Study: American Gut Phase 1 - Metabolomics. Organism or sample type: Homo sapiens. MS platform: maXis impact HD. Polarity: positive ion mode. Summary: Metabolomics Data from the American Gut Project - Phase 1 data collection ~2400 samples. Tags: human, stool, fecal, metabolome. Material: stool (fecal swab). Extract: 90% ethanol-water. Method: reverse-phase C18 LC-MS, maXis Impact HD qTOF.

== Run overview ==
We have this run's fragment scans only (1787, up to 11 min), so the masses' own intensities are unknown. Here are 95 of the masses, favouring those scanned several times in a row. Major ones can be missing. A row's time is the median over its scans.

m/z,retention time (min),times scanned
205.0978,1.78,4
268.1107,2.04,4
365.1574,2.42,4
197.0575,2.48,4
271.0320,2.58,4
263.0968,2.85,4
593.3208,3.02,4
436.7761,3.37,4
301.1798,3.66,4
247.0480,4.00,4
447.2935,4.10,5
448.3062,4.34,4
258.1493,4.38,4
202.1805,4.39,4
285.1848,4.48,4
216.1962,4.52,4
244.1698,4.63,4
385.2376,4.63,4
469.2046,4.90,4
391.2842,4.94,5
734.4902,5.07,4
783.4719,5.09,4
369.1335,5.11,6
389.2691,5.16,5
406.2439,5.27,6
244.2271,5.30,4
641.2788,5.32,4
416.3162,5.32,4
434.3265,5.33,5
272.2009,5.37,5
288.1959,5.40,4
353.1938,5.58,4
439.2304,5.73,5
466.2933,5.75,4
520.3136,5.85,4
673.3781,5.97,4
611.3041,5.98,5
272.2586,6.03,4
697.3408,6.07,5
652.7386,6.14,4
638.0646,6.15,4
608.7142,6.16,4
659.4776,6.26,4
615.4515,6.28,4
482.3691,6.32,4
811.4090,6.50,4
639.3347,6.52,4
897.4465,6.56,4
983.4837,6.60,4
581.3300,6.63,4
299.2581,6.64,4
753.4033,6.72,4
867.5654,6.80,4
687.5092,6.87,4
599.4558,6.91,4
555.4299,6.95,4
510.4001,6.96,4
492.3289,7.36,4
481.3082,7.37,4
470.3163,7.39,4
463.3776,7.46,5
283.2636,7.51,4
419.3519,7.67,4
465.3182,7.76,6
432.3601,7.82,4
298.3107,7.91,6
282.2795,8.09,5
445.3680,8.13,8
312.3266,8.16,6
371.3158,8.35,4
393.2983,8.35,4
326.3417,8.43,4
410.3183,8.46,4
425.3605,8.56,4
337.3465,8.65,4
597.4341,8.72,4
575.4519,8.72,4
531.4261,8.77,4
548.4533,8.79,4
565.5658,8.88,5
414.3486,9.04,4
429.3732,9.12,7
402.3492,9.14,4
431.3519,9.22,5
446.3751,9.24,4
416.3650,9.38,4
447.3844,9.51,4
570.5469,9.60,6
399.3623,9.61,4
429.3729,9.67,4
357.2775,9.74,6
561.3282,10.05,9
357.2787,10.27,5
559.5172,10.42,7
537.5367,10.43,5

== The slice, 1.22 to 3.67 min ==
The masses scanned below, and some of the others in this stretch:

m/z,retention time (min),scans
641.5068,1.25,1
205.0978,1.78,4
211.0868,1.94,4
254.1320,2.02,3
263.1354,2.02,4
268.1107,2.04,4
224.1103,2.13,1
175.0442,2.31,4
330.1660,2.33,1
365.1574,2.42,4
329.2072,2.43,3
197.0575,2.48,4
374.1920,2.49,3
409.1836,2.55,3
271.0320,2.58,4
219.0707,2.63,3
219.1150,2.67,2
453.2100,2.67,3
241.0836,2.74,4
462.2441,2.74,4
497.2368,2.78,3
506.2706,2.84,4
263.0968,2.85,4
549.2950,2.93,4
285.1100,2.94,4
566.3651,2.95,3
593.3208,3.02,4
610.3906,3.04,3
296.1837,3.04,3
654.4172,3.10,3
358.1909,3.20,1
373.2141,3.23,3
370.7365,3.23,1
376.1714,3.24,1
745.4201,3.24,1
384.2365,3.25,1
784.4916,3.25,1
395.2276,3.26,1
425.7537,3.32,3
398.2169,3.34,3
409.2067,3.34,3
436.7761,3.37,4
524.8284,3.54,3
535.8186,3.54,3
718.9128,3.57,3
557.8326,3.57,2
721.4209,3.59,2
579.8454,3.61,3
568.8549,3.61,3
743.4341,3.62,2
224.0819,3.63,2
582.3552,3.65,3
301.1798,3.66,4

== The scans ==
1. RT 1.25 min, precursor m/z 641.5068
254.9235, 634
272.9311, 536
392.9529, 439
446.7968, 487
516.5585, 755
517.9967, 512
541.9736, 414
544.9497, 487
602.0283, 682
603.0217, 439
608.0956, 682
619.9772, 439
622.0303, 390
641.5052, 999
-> Likely inorganic or metal-containing ion.

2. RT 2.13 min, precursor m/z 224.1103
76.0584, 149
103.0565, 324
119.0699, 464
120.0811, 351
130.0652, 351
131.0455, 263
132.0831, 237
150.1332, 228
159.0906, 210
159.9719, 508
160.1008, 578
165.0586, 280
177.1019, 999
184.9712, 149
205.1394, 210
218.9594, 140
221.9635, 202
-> Small ions: 120.0811 C8H10N+. Often a marker: 120.0811 (phenylalanine immonium); isomers are possible.

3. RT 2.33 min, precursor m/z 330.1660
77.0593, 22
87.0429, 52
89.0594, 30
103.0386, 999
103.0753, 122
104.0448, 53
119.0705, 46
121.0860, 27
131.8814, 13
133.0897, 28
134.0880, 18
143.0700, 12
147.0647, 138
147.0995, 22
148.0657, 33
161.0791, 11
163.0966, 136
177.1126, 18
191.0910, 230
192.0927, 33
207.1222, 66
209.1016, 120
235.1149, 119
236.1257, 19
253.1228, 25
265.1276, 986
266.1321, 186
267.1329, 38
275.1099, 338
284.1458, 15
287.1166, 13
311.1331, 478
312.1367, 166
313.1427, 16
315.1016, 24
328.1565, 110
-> Best ion formula, uncertain: C14H24N3O6+. Another ion of the same compound would help confirm this.
Annotated peaks: 103.0386 C4H7O3+ | 103.0753 C5H11O2+ | 119.0705 C5H11O3+ | 147.0647 C6H11O4+ | 163.0966 C7H15O4+ | 191.0910 C8H15O5+ | 207.1222 C9H19O5+ | 209.1016 C8H17O6+

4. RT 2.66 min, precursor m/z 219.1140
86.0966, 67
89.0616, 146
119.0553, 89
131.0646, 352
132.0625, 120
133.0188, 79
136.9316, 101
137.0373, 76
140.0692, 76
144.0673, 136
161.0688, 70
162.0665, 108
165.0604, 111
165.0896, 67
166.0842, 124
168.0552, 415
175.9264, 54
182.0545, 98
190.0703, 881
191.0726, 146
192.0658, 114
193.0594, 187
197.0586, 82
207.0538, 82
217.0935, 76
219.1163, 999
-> Small ions: 86.0966 C5H12N+.

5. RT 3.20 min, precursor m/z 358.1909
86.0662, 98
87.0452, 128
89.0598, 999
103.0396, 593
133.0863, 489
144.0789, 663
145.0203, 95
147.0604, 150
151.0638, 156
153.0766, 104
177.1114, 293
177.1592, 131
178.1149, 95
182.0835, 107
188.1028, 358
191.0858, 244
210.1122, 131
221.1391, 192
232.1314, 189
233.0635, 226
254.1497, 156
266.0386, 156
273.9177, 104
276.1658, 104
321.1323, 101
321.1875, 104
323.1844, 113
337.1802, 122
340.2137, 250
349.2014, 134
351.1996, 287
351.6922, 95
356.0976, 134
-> Small ions: 153.0766 C6H9N4O+, 133.0863 C6H13O3+, 89.0598 C4H9O2+. Often a marker: 133.0863 (polyethylene glycol unit), 89.0598 (polyethylene glycol unit); isomers are possible.

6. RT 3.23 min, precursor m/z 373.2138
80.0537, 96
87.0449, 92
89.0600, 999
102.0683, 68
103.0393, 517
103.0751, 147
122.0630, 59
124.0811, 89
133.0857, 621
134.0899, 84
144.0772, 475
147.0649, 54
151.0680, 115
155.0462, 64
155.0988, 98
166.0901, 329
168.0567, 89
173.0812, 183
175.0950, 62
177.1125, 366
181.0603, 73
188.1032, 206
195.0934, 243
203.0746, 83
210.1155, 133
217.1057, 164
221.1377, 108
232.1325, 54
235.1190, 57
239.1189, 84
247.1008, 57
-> Reads as magnesium adduct ion (MgC11H33N4O8+).

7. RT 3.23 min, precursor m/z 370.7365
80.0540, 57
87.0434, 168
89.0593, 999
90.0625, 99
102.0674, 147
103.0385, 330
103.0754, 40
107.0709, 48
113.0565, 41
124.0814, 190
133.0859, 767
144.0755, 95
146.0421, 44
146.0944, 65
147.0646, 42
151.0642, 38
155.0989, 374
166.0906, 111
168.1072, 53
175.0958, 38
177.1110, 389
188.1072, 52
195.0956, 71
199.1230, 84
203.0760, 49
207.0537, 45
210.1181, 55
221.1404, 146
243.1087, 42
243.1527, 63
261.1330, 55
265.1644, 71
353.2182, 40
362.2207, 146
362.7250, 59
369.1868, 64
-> Small ions: 133.0859 C6H13O3+, 103.0385 C4H7O3+, 89.0593 C4H9O2+. Often a marker: 133.0859 (polyethylene glycol unit), 89.0593 (polyethylene glycol unit); isomers are possible.

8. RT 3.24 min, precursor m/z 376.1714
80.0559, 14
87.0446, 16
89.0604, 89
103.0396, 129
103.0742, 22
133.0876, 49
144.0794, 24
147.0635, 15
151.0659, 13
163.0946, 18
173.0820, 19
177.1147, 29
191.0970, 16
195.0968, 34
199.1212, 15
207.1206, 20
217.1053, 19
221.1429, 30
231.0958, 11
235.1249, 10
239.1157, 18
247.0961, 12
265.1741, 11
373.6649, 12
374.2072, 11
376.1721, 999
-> Small ions: 173.0820 C9H9N4+, 87.0446 C4H7O2+.

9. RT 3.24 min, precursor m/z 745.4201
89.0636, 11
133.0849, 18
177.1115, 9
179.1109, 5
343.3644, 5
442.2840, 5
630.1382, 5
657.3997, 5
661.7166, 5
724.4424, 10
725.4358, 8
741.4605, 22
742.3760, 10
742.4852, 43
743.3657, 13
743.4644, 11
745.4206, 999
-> Best ion formula, uncertain: C32H66NaO17+. A better scan would help confirm this.

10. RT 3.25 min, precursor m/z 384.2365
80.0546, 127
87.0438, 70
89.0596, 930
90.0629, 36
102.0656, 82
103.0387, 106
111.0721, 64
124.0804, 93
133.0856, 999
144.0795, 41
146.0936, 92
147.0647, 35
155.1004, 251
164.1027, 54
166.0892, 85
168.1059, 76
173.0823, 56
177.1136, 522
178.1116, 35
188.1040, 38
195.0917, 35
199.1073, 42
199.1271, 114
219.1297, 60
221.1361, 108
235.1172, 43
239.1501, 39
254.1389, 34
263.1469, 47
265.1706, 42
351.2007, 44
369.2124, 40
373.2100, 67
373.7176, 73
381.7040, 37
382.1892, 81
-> Small ions: 173.0823 C9H9N4+, 133.0856 C6H13O3+, 103.0387 C4H7O3+, 89.0596 C4H9O2+, 87.0438 C4H7O2+. Often a marker: 133.0856 (polyethylene glycol unit), 89.0596 (polyethylene glycol unit); isomers are possible.

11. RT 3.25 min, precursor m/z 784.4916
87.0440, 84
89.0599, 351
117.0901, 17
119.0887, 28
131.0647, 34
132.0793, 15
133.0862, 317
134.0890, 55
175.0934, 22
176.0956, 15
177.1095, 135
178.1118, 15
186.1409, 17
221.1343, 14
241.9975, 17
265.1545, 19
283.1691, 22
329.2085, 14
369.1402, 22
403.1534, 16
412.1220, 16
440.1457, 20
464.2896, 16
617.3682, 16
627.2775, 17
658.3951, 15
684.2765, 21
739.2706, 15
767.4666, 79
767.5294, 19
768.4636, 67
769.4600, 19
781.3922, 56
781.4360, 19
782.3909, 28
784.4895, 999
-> Likely HO-PEG17-OH, OCCOCCOCCOCCOCCOCCOCCOCCOCCOCCOCCOCCOCCOCCOCCOCCOCCO (C34H70O18, [M+NH4]+). A better scan would help confirm this.
Annotated peaks: 87.0440 C4H7O2+ | 89.0599 C4H9O2+ | 117.0901 C6H13O2+ | 133.0862 C6H13O3+ | 283.1691 C19H23O2+ | 369.1402 C14H25O11+ | 784.4895 C34H74NO18+ (precursor)
Candidates for C34H70O18 [M+NH4]+, with the chance of each: HO-PEG17-OH, OCCOCCOCCOCCOCCOCCOCCOCCOCCOCCOCCOCCOCCOCCOCCOCCOCCO, p=0.81 | none of these, p=0.19

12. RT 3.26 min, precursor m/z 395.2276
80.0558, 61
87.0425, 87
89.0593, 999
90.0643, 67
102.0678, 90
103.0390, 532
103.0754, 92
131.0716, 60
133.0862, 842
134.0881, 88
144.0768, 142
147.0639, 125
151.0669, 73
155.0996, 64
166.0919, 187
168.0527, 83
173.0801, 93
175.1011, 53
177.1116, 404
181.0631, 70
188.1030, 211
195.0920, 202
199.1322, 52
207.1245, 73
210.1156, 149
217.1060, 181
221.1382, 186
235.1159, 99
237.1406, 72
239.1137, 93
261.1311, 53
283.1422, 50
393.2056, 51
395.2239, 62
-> Best ion formula, uncertain: C18H35O9+. Another ion of the same compound would help confirm this.
Annotated peaks: 89.0593 C4H9O2+ | 103.0390 C4H7O3+ | 103.0754 C5H11O2+ | 133.0862 C6H13O3+ | 173.0801 C8H13O4+ | 177.1116 C8H17O4+ | 199.1322 C11H19O3+ | 221.1382 C10H21O5+ | 395.2239 C18H35O9+ (precursor)

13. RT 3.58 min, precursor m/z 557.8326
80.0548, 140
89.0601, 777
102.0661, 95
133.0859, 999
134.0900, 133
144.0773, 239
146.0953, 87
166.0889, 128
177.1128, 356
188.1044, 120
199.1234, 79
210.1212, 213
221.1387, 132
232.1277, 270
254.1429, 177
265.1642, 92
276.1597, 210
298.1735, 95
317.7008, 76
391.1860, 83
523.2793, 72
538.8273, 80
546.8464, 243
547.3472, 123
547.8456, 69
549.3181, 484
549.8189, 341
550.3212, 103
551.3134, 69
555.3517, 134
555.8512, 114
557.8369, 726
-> Small ions: 133.0859 C6H13O3+, 102.0661 C3H8N3O+, 89.0601 C4H9O2+. Often a marker: 133.0859 (polyethylene glycol unit), 89.0601 (polyethylene glycol unit); isomers are possible.

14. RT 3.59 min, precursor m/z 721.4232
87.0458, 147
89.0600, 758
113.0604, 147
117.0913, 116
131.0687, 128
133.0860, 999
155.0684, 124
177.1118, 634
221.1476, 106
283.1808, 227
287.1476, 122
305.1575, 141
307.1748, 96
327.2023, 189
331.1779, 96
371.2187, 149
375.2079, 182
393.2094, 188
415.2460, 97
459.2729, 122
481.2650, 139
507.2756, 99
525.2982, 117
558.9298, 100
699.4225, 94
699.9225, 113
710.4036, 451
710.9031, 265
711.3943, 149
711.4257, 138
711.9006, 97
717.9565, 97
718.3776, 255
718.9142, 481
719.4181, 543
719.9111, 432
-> Small ions: 133.0860 C6H13O3+, 117.0913 C6H13O2+, 89.0600 C4H9O2+. Often a marker: 133.0860 (polyethylene glycol unit), 89.0600 (polyethylene glycol unit); isomers are possible.

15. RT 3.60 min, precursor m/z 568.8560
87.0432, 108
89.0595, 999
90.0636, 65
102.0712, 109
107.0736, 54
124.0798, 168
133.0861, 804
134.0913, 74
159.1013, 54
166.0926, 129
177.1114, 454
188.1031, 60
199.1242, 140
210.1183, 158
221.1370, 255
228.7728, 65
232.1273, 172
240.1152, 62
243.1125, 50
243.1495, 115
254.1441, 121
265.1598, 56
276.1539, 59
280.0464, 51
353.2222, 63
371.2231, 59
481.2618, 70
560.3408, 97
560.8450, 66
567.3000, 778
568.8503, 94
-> Small ions: 159.1013 C8H15O3+, 133.0861 C6H13O3+, 89.0595 C4H9O2+. Often a marker: 133.0861 (polyethylene glycol unit), 89.0595 (polyethylene glycol unit); isomers are possible.

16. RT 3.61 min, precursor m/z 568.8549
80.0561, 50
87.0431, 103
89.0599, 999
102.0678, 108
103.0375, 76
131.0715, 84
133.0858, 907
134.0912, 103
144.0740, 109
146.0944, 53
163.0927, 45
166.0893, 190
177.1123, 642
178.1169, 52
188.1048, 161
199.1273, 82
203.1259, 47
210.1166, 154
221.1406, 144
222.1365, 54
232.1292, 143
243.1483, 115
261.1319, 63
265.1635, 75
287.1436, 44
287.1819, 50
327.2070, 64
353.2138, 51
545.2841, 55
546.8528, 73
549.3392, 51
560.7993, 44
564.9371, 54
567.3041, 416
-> Small ions: 133.0858 C6H13O3+, 89.0599 C4H9O2+. Often a marker: 133.0858 (polyethylene glycol unit), 89.0599 (polyethylene glycol unit); isomers are possible.

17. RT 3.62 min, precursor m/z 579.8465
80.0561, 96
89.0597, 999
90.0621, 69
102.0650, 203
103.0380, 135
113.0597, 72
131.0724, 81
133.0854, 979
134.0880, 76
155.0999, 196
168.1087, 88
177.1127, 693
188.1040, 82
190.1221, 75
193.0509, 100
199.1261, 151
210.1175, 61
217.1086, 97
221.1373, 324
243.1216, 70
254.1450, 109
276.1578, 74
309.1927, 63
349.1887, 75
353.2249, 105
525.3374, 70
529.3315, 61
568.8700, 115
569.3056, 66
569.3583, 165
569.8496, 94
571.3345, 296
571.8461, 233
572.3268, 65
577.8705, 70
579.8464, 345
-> Small ions: 133.0854 C6H13O3+, 113.0597 C6H9O2+, 89.0597 C4H9O2+. Often a marker: 133.0854 (polyethylene glycol unit), 89.0597 (polyethylene glycol unit); isomers are possible.

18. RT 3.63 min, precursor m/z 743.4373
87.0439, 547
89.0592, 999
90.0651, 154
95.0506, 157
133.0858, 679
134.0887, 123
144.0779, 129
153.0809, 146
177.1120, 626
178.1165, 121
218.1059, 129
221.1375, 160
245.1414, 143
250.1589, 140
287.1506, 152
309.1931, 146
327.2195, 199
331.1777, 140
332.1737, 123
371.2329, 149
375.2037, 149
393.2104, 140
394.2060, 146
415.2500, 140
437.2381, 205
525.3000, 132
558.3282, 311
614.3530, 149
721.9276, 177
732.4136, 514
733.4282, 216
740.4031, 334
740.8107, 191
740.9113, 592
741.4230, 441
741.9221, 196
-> Best ion formula, uncertain: C42H63O11+.

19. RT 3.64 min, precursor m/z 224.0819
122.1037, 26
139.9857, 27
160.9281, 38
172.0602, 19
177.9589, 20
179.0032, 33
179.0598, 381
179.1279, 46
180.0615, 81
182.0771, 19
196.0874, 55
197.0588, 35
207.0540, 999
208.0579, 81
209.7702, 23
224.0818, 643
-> Ion formula C13H10N3O+; adduct and structure open. A better scan would help confirm this.

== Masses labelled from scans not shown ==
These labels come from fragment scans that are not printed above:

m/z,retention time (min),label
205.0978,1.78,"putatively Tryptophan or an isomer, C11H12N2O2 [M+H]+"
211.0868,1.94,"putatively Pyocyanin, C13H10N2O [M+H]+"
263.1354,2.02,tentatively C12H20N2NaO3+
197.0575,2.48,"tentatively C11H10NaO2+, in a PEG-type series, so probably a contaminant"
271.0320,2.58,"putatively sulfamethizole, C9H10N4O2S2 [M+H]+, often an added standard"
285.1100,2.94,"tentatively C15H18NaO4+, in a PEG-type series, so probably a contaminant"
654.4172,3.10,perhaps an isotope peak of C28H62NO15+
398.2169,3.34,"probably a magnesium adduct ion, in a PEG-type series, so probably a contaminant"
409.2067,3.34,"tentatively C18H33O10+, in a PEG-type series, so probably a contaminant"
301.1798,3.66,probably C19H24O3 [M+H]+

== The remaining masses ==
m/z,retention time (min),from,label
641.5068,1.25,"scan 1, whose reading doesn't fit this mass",unlabelled
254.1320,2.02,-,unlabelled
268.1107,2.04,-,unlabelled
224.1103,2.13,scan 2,unlabelled
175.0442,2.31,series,"likely a PEG-type polymer or detergent, one of a series 44.026 Da apart in neutral mass"
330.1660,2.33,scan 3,tentatively C14H24N3O6+
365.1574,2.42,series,"likely a PEG-type polymer or detergent, one of a series 44.026 Da apart in neutral mass"
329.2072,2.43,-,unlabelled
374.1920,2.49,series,"likely a PEG-type polymer or detergent, one of a series 44.026 Da apart in neutral mass"
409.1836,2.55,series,"likely a PEG-type polymer or detergent, one of a series 44.026 Da apart in neutral mass"
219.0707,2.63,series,"likely a PEG-type polymer or detergent, one of a series 44.026 Da apart in neutral mass"
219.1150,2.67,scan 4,unlabelled
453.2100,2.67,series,"likely a PEG-type polymer or detergent, one of a series 44.026 Da apart in neutral mass"
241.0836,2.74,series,"likely a PEG-type polymer or detergent, one of a series 44.026 Da apart in neutral mass"
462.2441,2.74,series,"likely a PEG-type polymer or detergent, one of a series 44.026 Da apart in neutral mass"
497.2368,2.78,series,"likely a PEG-type polymer or detergent, one of a series 44.026 Da apart in neutral mass"
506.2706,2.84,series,"likely a PEG-type polymer or detergent, one of a series 44.026 Da apart in neutral mass"
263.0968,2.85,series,"likely a PEG-type polymer or detergent, one of a series 44.026 Da apart in neutral mass"
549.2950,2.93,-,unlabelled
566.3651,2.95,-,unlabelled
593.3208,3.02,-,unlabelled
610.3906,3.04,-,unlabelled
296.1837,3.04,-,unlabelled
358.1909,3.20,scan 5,unlabelled
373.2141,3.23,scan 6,probably a magnesium adduct ion
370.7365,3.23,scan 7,unlabelled
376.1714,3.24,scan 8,unlabelled
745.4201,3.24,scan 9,tentatively C32H66NaO17+
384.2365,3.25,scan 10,unlabelled
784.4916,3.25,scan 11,"likely HO-PEG17-OH, C34H70O18 [M+NH4]+, usually a lab contaminant"
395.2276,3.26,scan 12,tentatively C18H35O9+
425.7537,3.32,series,"likely a PEG-type polymer or detergent, one of a series 44.026 Da apart in neutral mass"
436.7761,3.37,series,"likely a PEG-type polymer or detergent, one of a series 44.026 Da apart in neutral mass"
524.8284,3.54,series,"likely a PEG-type polymer or detergent, one of a series 44.026 Da apart in neutral mass"
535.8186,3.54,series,"likely a PEG-type polymer or detergent, one of a series 44.026 Da apart in neutral mass"
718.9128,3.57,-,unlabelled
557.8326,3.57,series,"likely a PEG-type polymer or detergent, one of a series 44.026 Da apart in neutral mass"
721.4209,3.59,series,"likely a PEG-type polymer or detergent, one of a series 44.026 Da apart in neutral mass"
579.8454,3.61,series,"likely a PEG-type polymer or detergent, one of a series 44.026 Da apart in neutral mass"
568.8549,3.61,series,"likely a PEG-type polymer or detergent, one of a series 44.026 Da apart in neutral mass"
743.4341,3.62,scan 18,"tentatively C42H63O11+, in a PEG-type series, so probably a contaminant"
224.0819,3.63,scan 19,probably C13H10N3O+
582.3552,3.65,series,"likely a PEG-type polymer or detergent, one of a series 44.026 Da apart in neutral mass"